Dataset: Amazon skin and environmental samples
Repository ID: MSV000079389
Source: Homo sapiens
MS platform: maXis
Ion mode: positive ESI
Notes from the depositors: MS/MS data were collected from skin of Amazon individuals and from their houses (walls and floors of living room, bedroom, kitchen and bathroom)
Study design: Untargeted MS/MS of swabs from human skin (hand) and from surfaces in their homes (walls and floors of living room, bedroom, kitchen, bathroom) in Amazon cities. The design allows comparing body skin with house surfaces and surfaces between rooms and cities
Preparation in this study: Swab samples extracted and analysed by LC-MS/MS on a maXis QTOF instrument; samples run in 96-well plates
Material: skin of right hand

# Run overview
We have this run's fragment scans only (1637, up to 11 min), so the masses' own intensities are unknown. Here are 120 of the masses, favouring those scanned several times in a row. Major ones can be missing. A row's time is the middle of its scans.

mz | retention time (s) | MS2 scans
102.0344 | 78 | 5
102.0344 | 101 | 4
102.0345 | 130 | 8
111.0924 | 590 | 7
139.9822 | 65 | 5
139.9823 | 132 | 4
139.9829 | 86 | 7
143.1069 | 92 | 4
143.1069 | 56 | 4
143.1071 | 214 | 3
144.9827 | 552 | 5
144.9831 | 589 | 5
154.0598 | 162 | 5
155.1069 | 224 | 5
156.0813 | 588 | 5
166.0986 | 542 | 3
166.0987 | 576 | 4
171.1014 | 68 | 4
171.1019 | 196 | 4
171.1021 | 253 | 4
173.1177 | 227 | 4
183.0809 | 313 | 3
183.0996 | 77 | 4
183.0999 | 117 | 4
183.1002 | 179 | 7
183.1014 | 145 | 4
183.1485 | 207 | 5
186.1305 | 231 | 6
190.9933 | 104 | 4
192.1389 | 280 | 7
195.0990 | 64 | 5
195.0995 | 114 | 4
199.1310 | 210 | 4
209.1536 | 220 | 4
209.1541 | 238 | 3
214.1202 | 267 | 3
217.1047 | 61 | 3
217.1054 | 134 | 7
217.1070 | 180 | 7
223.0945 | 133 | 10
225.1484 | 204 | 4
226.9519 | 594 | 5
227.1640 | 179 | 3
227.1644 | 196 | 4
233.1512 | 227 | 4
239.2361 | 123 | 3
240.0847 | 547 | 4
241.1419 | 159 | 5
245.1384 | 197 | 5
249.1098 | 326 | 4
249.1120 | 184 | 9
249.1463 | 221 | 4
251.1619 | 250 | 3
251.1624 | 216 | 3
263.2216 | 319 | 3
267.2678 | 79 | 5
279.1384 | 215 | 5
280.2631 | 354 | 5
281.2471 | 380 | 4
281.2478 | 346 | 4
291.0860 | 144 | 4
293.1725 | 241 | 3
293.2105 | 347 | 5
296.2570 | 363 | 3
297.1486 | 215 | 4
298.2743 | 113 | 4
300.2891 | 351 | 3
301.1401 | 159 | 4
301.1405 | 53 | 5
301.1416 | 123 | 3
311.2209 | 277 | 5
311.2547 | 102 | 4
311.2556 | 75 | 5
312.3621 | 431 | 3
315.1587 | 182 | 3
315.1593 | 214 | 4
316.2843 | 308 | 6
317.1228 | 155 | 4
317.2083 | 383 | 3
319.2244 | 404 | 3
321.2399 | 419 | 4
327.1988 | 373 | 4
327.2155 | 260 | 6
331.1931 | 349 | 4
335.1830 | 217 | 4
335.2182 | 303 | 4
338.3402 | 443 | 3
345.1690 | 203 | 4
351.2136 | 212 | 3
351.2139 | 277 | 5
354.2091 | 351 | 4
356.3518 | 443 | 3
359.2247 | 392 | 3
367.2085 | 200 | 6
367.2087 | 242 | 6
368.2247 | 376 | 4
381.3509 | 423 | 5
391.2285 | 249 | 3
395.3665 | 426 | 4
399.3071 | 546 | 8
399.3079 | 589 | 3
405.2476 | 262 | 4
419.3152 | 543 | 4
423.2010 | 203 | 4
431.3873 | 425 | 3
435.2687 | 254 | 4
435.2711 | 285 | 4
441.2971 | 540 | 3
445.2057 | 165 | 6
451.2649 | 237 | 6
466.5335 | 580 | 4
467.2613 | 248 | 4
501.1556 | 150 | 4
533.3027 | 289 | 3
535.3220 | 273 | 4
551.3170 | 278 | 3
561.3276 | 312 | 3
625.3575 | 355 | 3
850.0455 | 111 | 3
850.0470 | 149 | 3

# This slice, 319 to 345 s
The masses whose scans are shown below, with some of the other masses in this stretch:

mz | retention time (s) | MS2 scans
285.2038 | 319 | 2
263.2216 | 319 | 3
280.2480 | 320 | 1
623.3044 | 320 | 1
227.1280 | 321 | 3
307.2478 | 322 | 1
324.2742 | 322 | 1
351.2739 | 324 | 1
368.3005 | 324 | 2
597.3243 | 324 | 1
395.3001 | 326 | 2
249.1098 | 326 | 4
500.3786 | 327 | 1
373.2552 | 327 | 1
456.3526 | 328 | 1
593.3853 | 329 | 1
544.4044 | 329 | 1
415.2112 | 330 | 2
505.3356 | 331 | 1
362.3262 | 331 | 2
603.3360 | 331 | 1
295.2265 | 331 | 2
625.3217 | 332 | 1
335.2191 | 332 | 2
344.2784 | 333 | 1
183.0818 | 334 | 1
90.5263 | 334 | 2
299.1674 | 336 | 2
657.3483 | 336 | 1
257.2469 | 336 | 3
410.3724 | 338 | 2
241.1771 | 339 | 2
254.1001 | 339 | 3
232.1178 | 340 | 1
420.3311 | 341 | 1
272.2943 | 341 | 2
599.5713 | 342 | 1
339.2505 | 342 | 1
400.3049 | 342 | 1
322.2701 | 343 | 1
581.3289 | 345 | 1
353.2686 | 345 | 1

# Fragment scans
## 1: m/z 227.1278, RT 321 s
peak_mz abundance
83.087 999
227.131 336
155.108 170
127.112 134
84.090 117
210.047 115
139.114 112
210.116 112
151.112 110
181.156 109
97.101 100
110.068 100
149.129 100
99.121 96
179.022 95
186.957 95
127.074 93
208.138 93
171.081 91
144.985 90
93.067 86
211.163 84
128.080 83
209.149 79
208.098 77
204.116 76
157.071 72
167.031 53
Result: C12H19O4+; most likely C12H18O4 as [M+H]+. No structure assigned. (p = 0.79).
Peak assignments: 83.087: C6H11+; 97.101: C7H13+; 127.112: C8H15O+; 151.112: C10H15O+ (C2H4O3 lost)

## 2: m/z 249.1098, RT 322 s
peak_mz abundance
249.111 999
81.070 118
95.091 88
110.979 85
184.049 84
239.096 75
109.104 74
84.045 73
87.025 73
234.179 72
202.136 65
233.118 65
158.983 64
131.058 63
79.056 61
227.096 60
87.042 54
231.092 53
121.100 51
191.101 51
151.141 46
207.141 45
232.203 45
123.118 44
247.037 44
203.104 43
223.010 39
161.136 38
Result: Ion formula probably C12H18NaO4+. This scan alone may not settle the call.

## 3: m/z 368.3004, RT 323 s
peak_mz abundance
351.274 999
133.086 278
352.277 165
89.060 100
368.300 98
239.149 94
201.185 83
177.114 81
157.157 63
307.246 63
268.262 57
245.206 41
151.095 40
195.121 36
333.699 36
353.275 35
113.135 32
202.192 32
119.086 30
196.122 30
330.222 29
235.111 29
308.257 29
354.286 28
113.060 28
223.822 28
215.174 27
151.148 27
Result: C18H42NO6+; most likely C18H38O6 as [M+NH4]+. No structure assigned. (p = 0.95). Likely class: Organooxygen compounds.
Candidates for C18H38O6 [M+NH4]+, with the chance of each: 3,6,9,12,15-Pentaoxatricosan-1-ol, CCCCCCCCOCCOCCOCCOCCOCCO (0.27); CCC(C)CCCCOCCOCCOCCOCCOCCO (0.08); CC(C)CCCCCOCCOCCOCCOCCOCCO (0.05); CCCCC(C)CCOCCOCCOCCOCCOCCO (0.04); none of these (0.56)
Peak assignments: 89.060: C4H9O2+; 133.086: C6H13O3+; 201.185: C12H25O2+; 239.149: C10H23O6+; 268.262: C17H34NO+; 307.246: C16H35O5+ (C2H7NO lost); 351.274: C18H39O6+ (NH3 lost); 368.300: precursor

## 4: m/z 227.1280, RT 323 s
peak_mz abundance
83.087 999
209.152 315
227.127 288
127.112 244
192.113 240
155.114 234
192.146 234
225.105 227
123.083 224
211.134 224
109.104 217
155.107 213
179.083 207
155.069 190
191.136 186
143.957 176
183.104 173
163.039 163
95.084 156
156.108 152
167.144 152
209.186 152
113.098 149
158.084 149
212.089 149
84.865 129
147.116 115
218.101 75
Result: Ion formula C12H19O4+; adduct and structure open. This scan alone may not settle the call. Much of the strong signal is not assigned to this ion.

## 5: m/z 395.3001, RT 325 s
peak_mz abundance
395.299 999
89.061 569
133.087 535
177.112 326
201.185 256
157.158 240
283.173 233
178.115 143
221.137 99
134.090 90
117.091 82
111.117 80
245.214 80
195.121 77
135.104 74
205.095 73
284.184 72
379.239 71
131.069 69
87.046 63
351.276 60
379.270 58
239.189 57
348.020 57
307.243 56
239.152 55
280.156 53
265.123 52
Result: C20H43O7+; most likely C20H42O7 as [M+H]+. No structure assigned. This scan alone may not settle the call. (p = 0.73).
Candidates for C20H42O7 [M+H]+, with the chance of each: CCCCCCCCOCCOCCOCCOCCOCCOCCO (0.28); CCCCCCC(C)OCCOCCOCCOCCOCCOCCO (0.04); CCCC(CCC)COCCOCCOCCOCCOCCOCCO (0.03); CCCCC(CC)COCCOCCOCCOCCOCCOCCO (0.03); none of these (0.62)
Peak assignments: 111.117: C8H15+; 117.091: C6H13O2+; 133.087: C6H13O3+; 157.158: C10H21O+; 177.112: C8H17O4+; 201.185: C12H25O2+; 283.173: C12H27O7+; 351.276: C18H39O6+ (C2H4O lost); 379.270: C19H39O7+ (CH4 lost); 395.299: precursor

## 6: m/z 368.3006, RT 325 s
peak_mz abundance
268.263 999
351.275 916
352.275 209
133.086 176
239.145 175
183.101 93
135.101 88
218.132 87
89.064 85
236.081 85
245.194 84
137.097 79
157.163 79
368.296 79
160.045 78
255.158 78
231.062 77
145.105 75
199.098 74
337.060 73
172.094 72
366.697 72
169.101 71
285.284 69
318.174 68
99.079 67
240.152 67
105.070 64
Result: Ion formula C18H42NO6+; adduct and structure open. (p = 0.97). Likely class: Organooxygen compounds. This scan alone may not settle the call.
Peak assignments: 105.070: C8H9+; 133.086: C6H13O3+; 135.101: C6H15O3+; 137.097: C9H13O+; 183.101: C10H15O3+; 268.263: C17H34NO+; 351.275: C18H39O6+ (NH3 lost)

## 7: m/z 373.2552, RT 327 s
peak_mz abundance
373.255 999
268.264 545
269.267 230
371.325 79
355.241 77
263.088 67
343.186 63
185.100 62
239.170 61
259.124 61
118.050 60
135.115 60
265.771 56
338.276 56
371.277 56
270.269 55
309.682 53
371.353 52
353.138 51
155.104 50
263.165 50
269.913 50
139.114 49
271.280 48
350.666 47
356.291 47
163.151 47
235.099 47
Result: Appears at about the same time as scan 3, and together they fit one molecule, C18H38O6, as [M+NH4]+ there and [M+Na]+ here. So this ion is probably C18H38NaO6+.

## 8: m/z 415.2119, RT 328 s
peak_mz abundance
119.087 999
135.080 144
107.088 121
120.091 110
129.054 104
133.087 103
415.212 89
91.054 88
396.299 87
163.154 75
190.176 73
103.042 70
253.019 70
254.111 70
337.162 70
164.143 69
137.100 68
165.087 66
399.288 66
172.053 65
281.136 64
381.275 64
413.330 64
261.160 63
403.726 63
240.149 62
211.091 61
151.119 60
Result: C24H31O6+; most likely C24H30O6 as [M+H]+. No structure assigned.

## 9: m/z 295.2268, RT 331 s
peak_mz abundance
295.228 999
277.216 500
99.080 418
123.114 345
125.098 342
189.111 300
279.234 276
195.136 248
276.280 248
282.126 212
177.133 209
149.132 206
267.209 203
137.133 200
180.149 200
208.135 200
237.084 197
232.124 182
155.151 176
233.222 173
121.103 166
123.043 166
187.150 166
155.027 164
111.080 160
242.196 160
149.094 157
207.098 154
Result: Ion formula C18H31O3+; adduct and structure open. Much of the strong signal is not assigned to this ion.

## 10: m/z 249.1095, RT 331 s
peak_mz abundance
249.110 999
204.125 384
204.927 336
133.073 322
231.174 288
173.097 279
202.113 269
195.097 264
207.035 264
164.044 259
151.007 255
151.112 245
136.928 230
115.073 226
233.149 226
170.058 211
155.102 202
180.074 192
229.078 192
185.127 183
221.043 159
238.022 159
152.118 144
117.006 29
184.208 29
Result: Ion formula probably C12H18NaO4+. This scan alone may not settle the call. Much of the strong signal is not assigned to this ion.

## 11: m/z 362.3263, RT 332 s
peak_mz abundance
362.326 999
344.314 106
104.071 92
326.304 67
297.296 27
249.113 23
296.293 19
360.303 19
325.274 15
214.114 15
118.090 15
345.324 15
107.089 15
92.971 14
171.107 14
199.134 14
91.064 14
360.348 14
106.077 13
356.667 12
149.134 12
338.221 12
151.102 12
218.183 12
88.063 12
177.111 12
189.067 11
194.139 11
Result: Ion formula probably C20H44NO4+.

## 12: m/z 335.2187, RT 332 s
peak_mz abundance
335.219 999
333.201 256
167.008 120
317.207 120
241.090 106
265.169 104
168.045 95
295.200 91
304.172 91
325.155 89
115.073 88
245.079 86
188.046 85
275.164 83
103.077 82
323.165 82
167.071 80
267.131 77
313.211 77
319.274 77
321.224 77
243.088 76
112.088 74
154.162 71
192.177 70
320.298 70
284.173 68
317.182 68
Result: Ion formula probably C18H32NaO4+. This scan alone may not settle the call.

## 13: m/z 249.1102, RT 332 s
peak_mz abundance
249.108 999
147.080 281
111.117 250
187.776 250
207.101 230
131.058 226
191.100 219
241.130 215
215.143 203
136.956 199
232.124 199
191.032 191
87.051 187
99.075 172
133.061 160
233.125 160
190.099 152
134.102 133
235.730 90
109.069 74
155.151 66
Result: Ion formula probably C12H18NaO4+.

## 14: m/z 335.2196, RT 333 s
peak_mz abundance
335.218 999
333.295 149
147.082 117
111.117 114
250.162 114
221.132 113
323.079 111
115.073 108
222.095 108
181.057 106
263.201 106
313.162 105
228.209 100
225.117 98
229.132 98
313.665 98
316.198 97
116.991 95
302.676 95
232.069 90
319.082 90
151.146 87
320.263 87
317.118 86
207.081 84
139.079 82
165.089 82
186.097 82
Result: Ion formula probably C18H32NaO4+. This scan alone may not settle the call.

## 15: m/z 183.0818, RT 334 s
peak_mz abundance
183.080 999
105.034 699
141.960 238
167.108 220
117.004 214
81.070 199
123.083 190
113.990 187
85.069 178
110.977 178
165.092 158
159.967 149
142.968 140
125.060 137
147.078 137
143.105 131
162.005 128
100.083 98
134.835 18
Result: Ion formula probably C13H11O+. This spectrum alone may not be enough to confirm it. Much of the strong signal is not assigned to this ion.

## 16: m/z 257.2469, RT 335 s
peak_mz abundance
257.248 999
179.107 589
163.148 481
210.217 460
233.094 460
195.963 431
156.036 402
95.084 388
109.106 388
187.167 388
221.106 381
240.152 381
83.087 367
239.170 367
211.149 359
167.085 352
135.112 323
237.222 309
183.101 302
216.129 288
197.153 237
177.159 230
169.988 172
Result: Ion formula probably C16H33O2+. This scan alone may not settle the call. Much of the strong signal is not assigned to this ion.

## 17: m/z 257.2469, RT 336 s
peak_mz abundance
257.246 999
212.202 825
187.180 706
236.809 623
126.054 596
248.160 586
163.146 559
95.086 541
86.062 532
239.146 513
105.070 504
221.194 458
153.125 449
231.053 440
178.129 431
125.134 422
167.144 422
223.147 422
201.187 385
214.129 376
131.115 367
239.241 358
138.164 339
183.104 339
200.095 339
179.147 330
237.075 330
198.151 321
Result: Ion formula probably C16H33O2+. This scan alone may not settle the call. Much of the strong signal is not assigned to this ion.

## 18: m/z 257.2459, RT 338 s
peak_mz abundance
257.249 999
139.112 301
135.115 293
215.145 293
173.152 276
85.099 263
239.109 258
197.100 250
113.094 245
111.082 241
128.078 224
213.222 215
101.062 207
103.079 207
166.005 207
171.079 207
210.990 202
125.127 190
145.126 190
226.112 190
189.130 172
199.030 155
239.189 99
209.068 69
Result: Ion formula probably C16H33O2+. This scan alone may not settle the call. Much of the strong signal is not assigned to this ion.

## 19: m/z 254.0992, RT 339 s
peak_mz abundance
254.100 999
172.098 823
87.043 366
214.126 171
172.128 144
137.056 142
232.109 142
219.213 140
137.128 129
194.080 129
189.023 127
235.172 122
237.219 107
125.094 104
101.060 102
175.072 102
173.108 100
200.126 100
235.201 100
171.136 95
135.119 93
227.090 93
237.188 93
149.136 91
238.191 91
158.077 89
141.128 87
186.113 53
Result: Ion formula probably C10H17NNaO5+. This ion alone may not settle the call.

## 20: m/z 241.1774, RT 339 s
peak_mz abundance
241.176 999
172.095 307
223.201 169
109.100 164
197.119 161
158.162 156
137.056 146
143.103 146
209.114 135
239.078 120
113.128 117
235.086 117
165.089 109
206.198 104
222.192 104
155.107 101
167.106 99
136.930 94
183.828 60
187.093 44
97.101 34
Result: Ion formula probably C12H26NaO3+. This scan alone may not settle the call.

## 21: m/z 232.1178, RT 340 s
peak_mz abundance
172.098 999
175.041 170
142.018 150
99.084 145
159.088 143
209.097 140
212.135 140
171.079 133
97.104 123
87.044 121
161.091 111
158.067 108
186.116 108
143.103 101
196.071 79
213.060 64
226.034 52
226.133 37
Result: Ion formula probably C10H18NO5+.

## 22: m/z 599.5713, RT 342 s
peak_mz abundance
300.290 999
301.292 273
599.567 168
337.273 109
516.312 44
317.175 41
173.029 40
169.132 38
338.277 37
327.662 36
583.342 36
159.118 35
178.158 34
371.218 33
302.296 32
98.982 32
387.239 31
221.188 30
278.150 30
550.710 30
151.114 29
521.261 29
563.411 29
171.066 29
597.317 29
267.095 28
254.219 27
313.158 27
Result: Possibly a dimer of the ion at 300.290. Ranked ion formulas (unconfirmed): C36H75N2O4+, score 0.12. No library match.

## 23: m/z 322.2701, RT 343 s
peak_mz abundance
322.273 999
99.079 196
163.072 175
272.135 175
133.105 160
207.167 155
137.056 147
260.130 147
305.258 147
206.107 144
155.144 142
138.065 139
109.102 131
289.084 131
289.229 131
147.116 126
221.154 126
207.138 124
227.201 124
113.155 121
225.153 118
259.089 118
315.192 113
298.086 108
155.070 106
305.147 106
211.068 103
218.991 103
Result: Small ions: 109.102 C8H13+. No confident formula. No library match.

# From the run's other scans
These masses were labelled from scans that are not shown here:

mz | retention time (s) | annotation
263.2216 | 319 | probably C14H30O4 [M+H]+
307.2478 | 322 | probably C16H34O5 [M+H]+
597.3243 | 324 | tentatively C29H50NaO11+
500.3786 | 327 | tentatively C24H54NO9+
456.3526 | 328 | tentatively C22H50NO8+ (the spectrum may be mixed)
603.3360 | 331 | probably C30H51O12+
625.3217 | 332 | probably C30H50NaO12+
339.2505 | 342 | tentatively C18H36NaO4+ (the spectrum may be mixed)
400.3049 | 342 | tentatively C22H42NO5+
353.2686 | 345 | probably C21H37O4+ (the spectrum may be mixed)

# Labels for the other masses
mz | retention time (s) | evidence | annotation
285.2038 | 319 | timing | probably [M+Na]+ of the molecule that gives 263.2216 (C14H30O4)
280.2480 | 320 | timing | probably [M+NH4]+ of the molecule that gives 263.2216 (C14H30O4)
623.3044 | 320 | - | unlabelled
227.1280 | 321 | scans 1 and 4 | probably C12H18O4 [M+H]+
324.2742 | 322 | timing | probably [M+NH4]+ of the molecule that gives 307.2478 (C16H34O5)
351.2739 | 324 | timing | probably [M+H]+ of the molecule that gives 368.3005 (C18H38O6)
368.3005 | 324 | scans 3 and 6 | probably C18H38O6 [M+NH4]+
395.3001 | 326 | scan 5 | probably C20H42O7 [M+H]+
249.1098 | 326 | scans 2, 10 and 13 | tentatively C12H18NaO4+
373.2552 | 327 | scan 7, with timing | probably [M+Na]+ of the molecule that gives 368.3005 (C18H38O6)
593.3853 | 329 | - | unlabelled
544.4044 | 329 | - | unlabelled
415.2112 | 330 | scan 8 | probably C24H30O6 [M+H]+
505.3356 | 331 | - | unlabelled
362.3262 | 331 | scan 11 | tentatively C20H44NO4+
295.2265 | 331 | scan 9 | probably C18H31O3+ (the spectrum may be mixed)
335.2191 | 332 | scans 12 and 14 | tentatively C18H32NaO4+
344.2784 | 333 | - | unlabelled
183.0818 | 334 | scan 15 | tentatively C13H11O+ (the spectrum may be mixed)
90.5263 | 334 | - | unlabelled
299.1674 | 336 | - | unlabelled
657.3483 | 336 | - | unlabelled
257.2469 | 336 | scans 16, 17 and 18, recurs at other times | tentatively C16H33O2+ (the spectrum may be mixed) (perhaps background, or a peak's tail)
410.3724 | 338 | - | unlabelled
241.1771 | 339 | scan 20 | tentatively C12H26NaO3+
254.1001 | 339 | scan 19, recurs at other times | tentatively C10H17NNaO5+ (perhaps background, or a peak's tail)
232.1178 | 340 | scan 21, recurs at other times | tentatively C10H18NO5+ (perhaps background, or a peak's tail)
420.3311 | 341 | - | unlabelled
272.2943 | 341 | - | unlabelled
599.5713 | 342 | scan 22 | unlabelled
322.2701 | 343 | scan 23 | unlabelled
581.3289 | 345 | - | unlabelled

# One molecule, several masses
- At 319 s, 3 masses probably come from one molecule, C14H30O4: 263.2216 [M+H]+, 285.2038 [M+Na]+ and 280.2480 [M+NH4]+.
- At 322 s, 2 masses probably come from one molecule, C16H34O5: 307.2478 [M+H]+ and 324.2742 [M+NH4]+.
- At 324 s, 3 masses probably come from one molecule, C18H38O6: 368.3005 [M+NH4]+, 351.2739 [M+H]+ and 373.2552 [M+Na]+.